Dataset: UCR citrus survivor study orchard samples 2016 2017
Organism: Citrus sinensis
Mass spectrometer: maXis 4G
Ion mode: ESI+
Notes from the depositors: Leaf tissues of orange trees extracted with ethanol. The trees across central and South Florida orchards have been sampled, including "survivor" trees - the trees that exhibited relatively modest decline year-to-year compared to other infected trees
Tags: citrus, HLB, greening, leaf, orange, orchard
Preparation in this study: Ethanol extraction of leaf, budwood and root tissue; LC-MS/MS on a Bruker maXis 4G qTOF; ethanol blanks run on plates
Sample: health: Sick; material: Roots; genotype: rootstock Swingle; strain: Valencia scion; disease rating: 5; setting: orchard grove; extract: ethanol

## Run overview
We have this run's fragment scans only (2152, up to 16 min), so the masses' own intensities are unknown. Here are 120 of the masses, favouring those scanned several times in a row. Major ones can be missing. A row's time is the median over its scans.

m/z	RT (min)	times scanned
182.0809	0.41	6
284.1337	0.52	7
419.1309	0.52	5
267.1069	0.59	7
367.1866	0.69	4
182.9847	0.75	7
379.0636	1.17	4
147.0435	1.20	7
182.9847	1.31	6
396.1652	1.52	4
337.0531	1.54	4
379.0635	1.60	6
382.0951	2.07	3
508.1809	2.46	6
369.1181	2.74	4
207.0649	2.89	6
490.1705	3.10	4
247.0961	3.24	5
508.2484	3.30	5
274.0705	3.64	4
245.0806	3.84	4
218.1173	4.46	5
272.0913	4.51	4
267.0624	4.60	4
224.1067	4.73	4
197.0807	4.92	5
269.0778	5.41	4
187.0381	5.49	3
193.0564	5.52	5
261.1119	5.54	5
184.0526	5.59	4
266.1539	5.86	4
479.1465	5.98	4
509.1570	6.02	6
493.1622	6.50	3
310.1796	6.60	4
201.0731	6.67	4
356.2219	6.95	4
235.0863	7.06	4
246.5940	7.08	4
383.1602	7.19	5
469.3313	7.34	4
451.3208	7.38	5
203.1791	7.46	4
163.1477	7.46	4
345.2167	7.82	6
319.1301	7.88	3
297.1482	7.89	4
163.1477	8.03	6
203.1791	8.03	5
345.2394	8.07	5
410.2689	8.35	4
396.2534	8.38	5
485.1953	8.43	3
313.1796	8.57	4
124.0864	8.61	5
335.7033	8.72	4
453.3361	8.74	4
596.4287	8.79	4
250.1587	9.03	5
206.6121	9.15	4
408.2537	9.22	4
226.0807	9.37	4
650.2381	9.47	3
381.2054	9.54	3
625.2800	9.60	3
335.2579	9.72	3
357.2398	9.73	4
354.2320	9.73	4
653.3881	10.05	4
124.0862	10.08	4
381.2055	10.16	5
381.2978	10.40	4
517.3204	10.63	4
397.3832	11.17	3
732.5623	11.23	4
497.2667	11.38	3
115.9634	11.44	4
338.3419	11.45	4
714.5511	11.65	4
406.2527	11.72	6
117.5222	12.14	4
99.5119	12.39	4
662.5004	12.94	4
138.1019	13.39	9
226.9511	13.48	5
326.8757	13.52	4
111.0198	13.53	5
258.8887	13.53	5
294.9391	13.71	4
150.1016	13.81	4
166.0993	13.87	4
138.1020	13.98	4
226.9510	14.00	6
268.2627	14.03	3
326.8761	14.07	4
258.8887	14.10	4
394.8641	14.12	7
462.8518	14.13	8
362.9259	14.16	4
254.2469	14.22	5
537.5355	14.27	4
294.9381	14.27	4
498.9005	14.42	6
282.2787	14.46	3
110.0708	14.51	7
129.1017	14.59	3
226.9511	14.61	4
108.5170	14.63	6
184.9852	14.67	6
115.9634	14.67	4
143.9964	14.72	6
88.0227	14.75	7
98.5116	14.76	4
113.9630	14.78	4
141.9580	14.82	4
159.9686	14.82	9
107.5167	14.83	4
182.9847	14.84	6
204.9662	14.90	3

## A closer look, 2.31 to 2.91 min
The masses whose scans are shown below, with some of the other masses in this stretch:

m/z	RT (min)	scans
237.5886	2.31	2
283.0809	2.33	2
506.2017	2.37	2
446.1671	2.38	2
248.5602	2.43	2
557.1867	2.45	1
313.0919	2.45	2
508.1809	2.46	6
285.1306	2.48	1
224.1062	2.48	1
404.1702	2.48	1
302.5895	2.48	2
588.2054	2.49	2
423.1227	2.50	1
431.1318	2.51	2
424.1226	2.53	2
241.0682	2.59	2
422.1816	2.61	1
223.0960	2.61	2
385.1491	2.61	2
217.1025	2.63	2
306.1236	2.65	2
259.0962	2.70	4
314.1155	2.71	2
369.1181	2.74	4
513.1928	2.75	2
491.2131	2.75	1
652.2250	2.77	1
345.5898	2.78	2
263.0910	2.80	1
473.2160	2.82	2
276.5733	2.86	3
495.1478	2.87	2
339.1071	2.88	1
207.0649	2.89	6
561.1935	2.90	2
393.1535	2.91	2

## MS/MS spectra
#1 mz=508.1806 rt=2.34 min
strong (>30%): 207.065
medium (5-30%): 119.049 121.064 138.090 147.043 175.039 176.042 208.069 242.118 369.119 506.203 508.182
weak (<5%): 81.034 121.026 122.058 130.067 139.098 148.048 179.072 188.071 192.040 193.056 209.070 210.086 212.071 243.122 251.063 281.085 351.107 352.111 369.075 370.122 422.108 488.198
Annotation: C24H30NO11+; most likely C24H29NO11 as [M+H]+. No structure assigned. This scan alone may not settle the call. Estimated probability 0.86.
Fragment ions:
  508.182 precursor
  351.107 C17H19O8+
  242.118 C15H16NO2+
  207.065 C11H11O4+
  175.039 C10H7O3+
  147.043 C9H7O2+
  138.090 C8H12NO+
  121.064 C8H9O+
  119.049 C8H7O+

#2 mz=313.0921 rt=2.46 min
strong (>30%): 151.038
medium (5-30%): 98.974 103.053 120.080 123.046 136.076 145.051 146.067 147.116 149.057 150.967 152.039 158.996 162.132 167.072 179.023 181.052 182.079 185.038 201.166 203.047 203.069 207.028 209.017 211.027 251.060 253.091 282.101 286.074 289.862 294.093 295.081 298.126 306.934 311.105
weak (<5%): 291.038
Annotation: Tentative composition C14H17O8+. This scan alone may not settle the call. Estimated probability 0.82.
Fragment ions:
  295.081 C14H15O7+ loss of H2O
  207.028 C10H7O5+
  203.069 C12H11O3+
  151.038 C8H7O3+
  147.116 C11H15+
  103.053 C8H7+

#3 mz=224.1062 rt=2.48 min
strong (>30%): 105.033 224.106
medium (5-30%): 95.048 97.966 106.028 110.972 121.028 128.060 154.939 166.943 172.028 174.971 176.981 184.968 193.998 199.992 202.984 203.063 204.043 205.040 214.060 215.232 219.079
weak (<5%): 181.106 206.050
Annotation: Ion formula C15H14NO+; adduct and structure open. This scan alone may not settle the call. Estimated probability 0.98.
Fragment ions:
  224.106 precursor
  106.028 C6H4NO+
  105.033 C7H5O+
  95.048 C6H7O+

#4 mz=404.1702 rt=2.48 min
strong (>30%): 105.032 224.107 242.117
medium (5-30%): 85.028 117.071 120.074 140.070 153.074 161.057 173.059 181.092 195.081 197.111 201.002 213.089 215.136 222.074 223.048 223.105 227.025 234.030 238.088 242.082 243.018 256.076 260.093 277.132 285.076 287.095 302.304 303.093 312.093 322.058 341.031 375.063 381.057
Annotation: Tentative composition C21H26NO7+. Estimated probability 0.84.
Fragment ions:
  285.076 C16H13O5+
  260.093 C14H14NO4+
  256.076 C18H10NO+
  242.117 C15H16NO2+
  242.082 C14H12NO3+
  224.107 C15H14NO+
  222.074 C11H12NO4+
  213.089 C14H13O2+
  201.002 C7H5O7+
  195.081 C14H11O+
  173.059 C11H9O2+
  153.074 C5H13O5+
  140.070 C7H10NO2+
  117.071 C9H9+
  105.032 C7H5O+
  85.028 C4H5O2+
Candidates for C21H25NO7 [M+H]+, with the chance of each:
  CNC(=O)c1cccc(-c2ccc(C(O)C3OC(CO)C(O)C(O)C3O)cc2)c1, p=9%
  O=C(NCC(OC1OC(CO)C(O)C(O)C1O)c1ccccc1)c1ccccc1, p=8%
  other, p=83%

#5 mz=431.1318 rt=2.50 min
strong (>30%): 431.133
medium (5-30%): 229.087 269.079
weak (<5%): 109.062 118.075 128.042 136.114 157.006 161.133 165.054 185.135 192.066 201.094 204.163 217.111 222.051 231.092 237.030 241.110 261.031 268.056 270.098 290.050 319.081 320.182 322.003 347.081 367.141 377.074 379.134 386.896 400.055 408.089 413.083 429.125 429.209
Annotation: Tentative composition C20H24NaO9+. Estimated probability 0.60.
Fragment ions:
  431.133 precursor
  367.141 C18H23O8+ loss of C2HNaO
  229.087 C14H13O3+
  165.054 C9H9O3+
  161.133 C12H17+
  109.062 C5H10NaO+

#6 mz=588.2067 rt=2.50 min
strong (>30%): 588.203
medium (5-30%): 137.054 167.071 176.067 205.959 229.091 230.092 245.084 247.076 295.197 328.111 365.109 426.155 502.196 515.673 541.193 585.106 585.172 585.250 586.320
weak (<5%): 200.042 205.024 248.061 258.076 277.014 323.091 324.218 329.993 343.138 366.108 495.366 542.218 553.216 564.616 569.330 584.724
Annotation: C27H35NNaO12+; most likely C27H35NO12 as [M+Na]+. No structure assigned. This ion alone may not settle the call. Estimated probability 0.81.
Fragment ions:
  588.203 precursor
  324.218 C18H30NO4+
  258.076 C14H12NO4+
  248.061 C5H14NO10+
  230.092 C15H13NNa+
  229.091 C7H17O8+
  176.067 C8H11NNaO2+
  167.071 C9H11O3+

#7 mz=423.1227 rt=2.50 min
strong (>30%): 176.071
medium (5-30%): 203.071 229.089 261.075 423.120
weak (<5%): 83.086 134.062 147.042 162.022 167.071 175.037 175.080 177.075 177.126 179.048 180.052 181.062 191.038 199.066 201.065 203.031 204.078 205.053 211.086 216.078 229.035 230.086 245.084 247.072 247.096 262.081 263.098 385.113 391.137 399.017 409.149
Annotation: Ranked ion formulas (unconfirmed): C19H23N2O7S+ 0.18. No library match.

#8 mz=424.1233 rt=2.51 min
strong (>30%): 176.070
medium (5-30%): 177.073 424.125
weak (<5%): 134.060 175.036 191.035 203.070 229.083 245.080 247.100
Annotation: C19H22NO10+; most likely C19H21NO10 as [M+H]+. No structure assigned. Estimated probability 0.85.
Fragment ions:
  424.125 precursor
  176.070 C10H10NO2+
Candidates for C19H21NO10 [M+H]+, with the chance of each:
  Cn1c(=O)cc(OC2OC(COC(=O)CC(=O)O)C(O)C(O)C2O)c2ccccc21 (in silico), p=14%
  other, p=86%

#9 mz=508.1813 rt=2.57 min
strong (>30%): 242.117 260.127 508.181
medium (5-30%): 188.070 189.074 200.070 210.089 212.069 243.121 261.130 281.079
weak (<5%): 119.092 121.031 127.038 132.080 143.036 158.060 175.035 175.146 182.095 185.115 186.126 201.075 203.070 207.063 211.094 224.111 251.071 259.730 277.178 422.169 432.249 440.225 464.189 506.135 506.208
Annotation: C24H30NO11+; most likely C24H29NO11 as [M+H]+. No structure assigned. Estimated probability 0.90. Likely class: Quinolines and derivatives.
Fragment ions:
  508.181 precursor
  464.189 C23H30NO9+ loss of CO2
  281.079 C17H13O4+
  277.178 C17H25O3+
  260.127 C15H18NO3+
  242.117 C15H16NO2+
  212.069 C13H10NO2+
  210.089 C14H12NO+
  207.063 C11H11O4+
  200.070 C12H10NO2+
  188.070 C11H10NO2+
  158.060 C10H8NO+

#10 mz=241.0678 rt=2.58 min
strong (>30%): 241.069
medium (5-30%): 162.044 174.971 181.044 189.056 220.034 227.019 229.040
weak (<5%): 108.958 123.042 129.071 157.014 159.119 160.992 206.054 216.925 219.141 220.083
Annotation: Tentative composition C9H14NaO6+. This scan alone may not settle the call.

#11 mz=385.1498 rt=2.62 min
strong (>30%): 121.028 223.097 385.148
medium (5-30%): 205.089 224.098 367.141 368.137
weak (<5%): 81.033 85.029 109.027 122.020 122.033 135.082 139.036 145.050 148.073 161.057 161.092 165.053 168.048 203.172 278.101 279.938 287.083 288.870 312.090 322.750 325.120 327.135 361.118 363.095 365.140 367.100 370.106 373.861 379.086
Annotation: Ion formula C18H25O9+; adduct and structure open. Estimated probability 0.99.
Fragment ions:
  385.148 precursor
  223.097 C12H15O4+
  145.050 C6H9O4+
  121.028 C7H5O2+
  109.027 C6H5O2+
  81.033 C5H5O+

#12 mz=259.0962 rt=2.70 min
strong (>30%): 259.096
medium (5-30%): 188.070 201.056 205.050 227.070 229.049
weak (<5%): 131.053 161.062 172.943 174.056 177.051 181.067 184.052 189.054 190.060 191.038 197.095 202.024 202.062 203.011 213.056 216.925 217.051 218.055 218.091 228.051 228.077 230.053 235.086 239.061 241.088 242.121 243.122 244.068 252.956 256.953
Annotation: Ion formula C15H15O4+; adduct and structure open. Estimated probability 1.00. Likely class: Coumarins and derivatives.
Fragment ions:
  259.096 precursor
  229.049 C13H9O4+ loss of C2H6
  227.070 C14H11O3+ loss of CH4O
  217.051 C12H9O4+ loss of C3H6
  205.050 C11H9O4+ loss of C4H6
  197.095 C14H13O+ loss of CH2O3
  189.054 C11H9O3+ loss of C4H6O

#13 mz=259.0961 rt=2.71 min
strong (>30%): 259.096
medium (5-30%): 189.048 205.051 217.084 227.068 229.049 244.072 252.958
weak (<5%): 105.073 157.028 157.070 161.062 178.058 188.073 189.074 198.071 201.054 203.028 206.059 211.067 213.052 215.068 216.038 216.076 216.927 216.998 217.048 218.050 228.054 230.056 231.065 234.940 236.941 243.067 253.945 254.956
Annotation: Ion formula C15H15O4+; adduct and structure open. Estimated probability 0.99.
Fragment ions:
  259.096 precursor
  231.065 C13H11O4+ loss of C2H4
  229.049 C13H9O4+ loss of C2H6
  227.068 C14H11O3+ loss of CH4O
  217.084 C13H13O3+ loss of C2H2O
  217.048 C12H9O4+ loss of C3H6
  215.068 C13H11O3+ loss of C2H4O
  213.052 C13H9O3+ loss of C2H6O
  205.051 C11H9O4+ loss of C4H6
  201.054 C12H9O3+ loss of C3H6O
Candidates for C15H14O4 [M+H]+, with the chance of each:
  Xanthoxyletin, COc1c2c(cc3oc(=O)ccc13)OC(C)(C)C=C2, p=25%
  Luvangetin, COc1c2c(cc3ccc(=O)oc13)C=CC(C)(C)O2, p=10%
  Alloxanthoxyletin, COc1cc2oc(=O)ccc2c2c1C=CC(C)(C)O2, p=8%
  other, p=57%

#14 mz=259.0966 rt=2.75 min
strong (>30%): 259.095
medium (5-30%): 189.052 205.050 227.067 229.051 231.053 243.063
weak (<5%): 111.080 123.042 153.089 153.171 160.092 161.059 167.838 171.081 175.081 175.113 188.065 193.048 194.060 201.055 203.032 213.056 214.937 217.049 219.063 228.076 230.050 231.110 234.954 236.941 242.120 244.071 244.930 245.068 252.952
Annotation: C15H15O4+; most likely C15H14O4 as [M+H]+. No structure assigned. Estimated probability 0.90.
Fragment ions:
  259.095 precursor
  243.063 C14H11O4+ loss of CH4
  229.051 C13H9O4+ loss of C2H6
  219.063 C12H11O4+ loss of C3H4
  217.049 C12H9O4+ loss of C3H6
  205.050 C11H9O4+ loss of C4H6
  203.032 C11H7O4+ loss of C4H8
  201.055 C12H9O3+ loss of C3H6O
  193.048 C10H9O4+ loss of C5H6
  189.052 C11H9O3+ loss of C4H6O
  175.113 C12H15O+ loss of C3O3
  171.081 C12H11O+ loss of C3H4O3
  161.059 C10H9O2+ loss of C5H6O2
  123.042 C7H7O2+
  111.080 C7H11O+
Candidates for C15H14O4 [M+H]+, with the chance of each:
  Xanthoxyletin, COc1c2c(cc3oc(=O)ccc13)OC(C)(C)C=C2, p=16%
  5-Methoxyseselin, COc1cc2c(c3oc(=O)ccc13)C=CC(C)(C)O2, p=12%
  Alloxanthoxyletin, COc1cc2oc(=O)ccc2c2c1C=CC(C)(C)O2, p=4%
  other, p=68%

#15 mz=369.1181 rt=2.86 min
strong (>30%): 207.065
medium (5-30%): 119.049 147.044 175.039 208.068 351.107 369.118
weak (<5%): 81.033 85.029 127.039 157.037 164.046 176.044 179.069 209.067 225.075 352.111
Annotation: Ion formula C17H21O9+; adduct and structure open. Estimated probability 1.00. Likely class: Cinnamic acids and derivatives.
Fragment ions:
  369.118 precursor
  351.107 C17H19O8+ loss of H2O
  207.065 C11H11O4+
  175.039 C10H7O3+
  147.044 C9H7O2+
  119.049 C8H7O+

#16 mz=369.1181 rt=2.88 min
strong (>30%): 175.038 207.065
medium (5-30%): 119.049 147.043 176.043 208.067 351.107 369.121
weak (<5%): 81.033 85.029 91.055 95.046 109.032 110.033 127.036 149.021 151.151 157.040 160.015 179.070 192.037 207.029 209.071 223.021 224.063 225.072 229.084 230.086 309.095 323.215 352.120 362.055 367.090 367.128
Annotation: Ion formula C17H21O9+; adduct and structure open. Estimated probability 1.00. Likely class: Cinnamic acids and derivatives.
Fragment ions:
  369.121 precursor
  351.107 C17H19O8+ loss of H2O
  207.065 C11H11O4+
  207.029 C10H7O5+
  175.038 C10H7O3+
  147.043 C9H7O2+
  119.049 C8H7O+
  81.033 C5H5O+

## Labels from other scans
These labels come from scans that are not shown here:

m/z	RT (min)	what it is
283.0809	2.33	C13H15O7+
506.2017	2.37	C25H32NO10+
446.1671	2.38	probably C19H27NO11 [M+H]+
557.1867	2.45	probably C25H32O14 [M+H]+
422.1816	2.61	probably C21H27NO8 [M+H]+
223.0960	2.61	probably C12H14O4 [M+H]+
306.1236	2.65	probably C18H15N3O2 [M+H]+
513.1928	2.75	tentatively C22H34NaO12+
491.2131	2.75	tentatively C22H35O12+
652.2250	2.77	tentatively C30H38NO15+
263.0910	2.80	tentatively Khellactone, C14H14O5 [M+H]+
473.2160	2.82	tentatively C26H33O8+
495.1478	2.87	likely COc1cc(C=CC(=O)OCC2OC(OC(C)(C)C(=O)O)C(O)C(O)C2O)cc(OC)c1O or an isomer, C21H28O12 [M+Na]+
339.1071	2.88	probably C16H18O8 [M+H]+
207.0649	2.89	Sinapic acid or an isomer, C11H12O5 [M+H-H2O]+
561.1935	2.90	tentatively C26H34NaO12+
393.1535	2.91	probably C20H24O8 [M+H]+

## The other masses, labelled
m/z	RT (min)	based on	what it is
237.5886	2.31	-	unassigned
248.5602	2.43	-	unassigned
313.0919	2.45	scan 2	tentatively C14H17O8+
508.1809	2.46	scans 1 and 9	probably C24H29NO11 [M+H]+
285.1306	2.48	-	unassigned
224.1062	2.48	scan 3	probably C15H14NO+
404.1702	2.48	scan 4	tentatively C21H26NO7+
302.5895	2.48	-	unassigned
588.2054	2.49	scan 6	probably C27H35NO12 [M+Na]+
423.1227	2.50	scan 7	unassigned
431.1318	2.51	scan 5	tentatively C20H24NaO9+
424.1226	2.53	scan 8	probably C19H21NO10 [M+H]+
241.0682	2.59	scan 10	tentatively C9H14NaO6+
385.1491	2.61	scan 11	C18H25O9+
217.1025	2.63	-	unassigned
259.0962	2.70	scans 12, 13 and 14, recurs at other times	probably C15H14O4 [M+H]+ (perhaps background, or a peak's tail)
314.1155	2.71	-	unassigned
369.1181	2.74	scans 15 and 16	C17H21O9+
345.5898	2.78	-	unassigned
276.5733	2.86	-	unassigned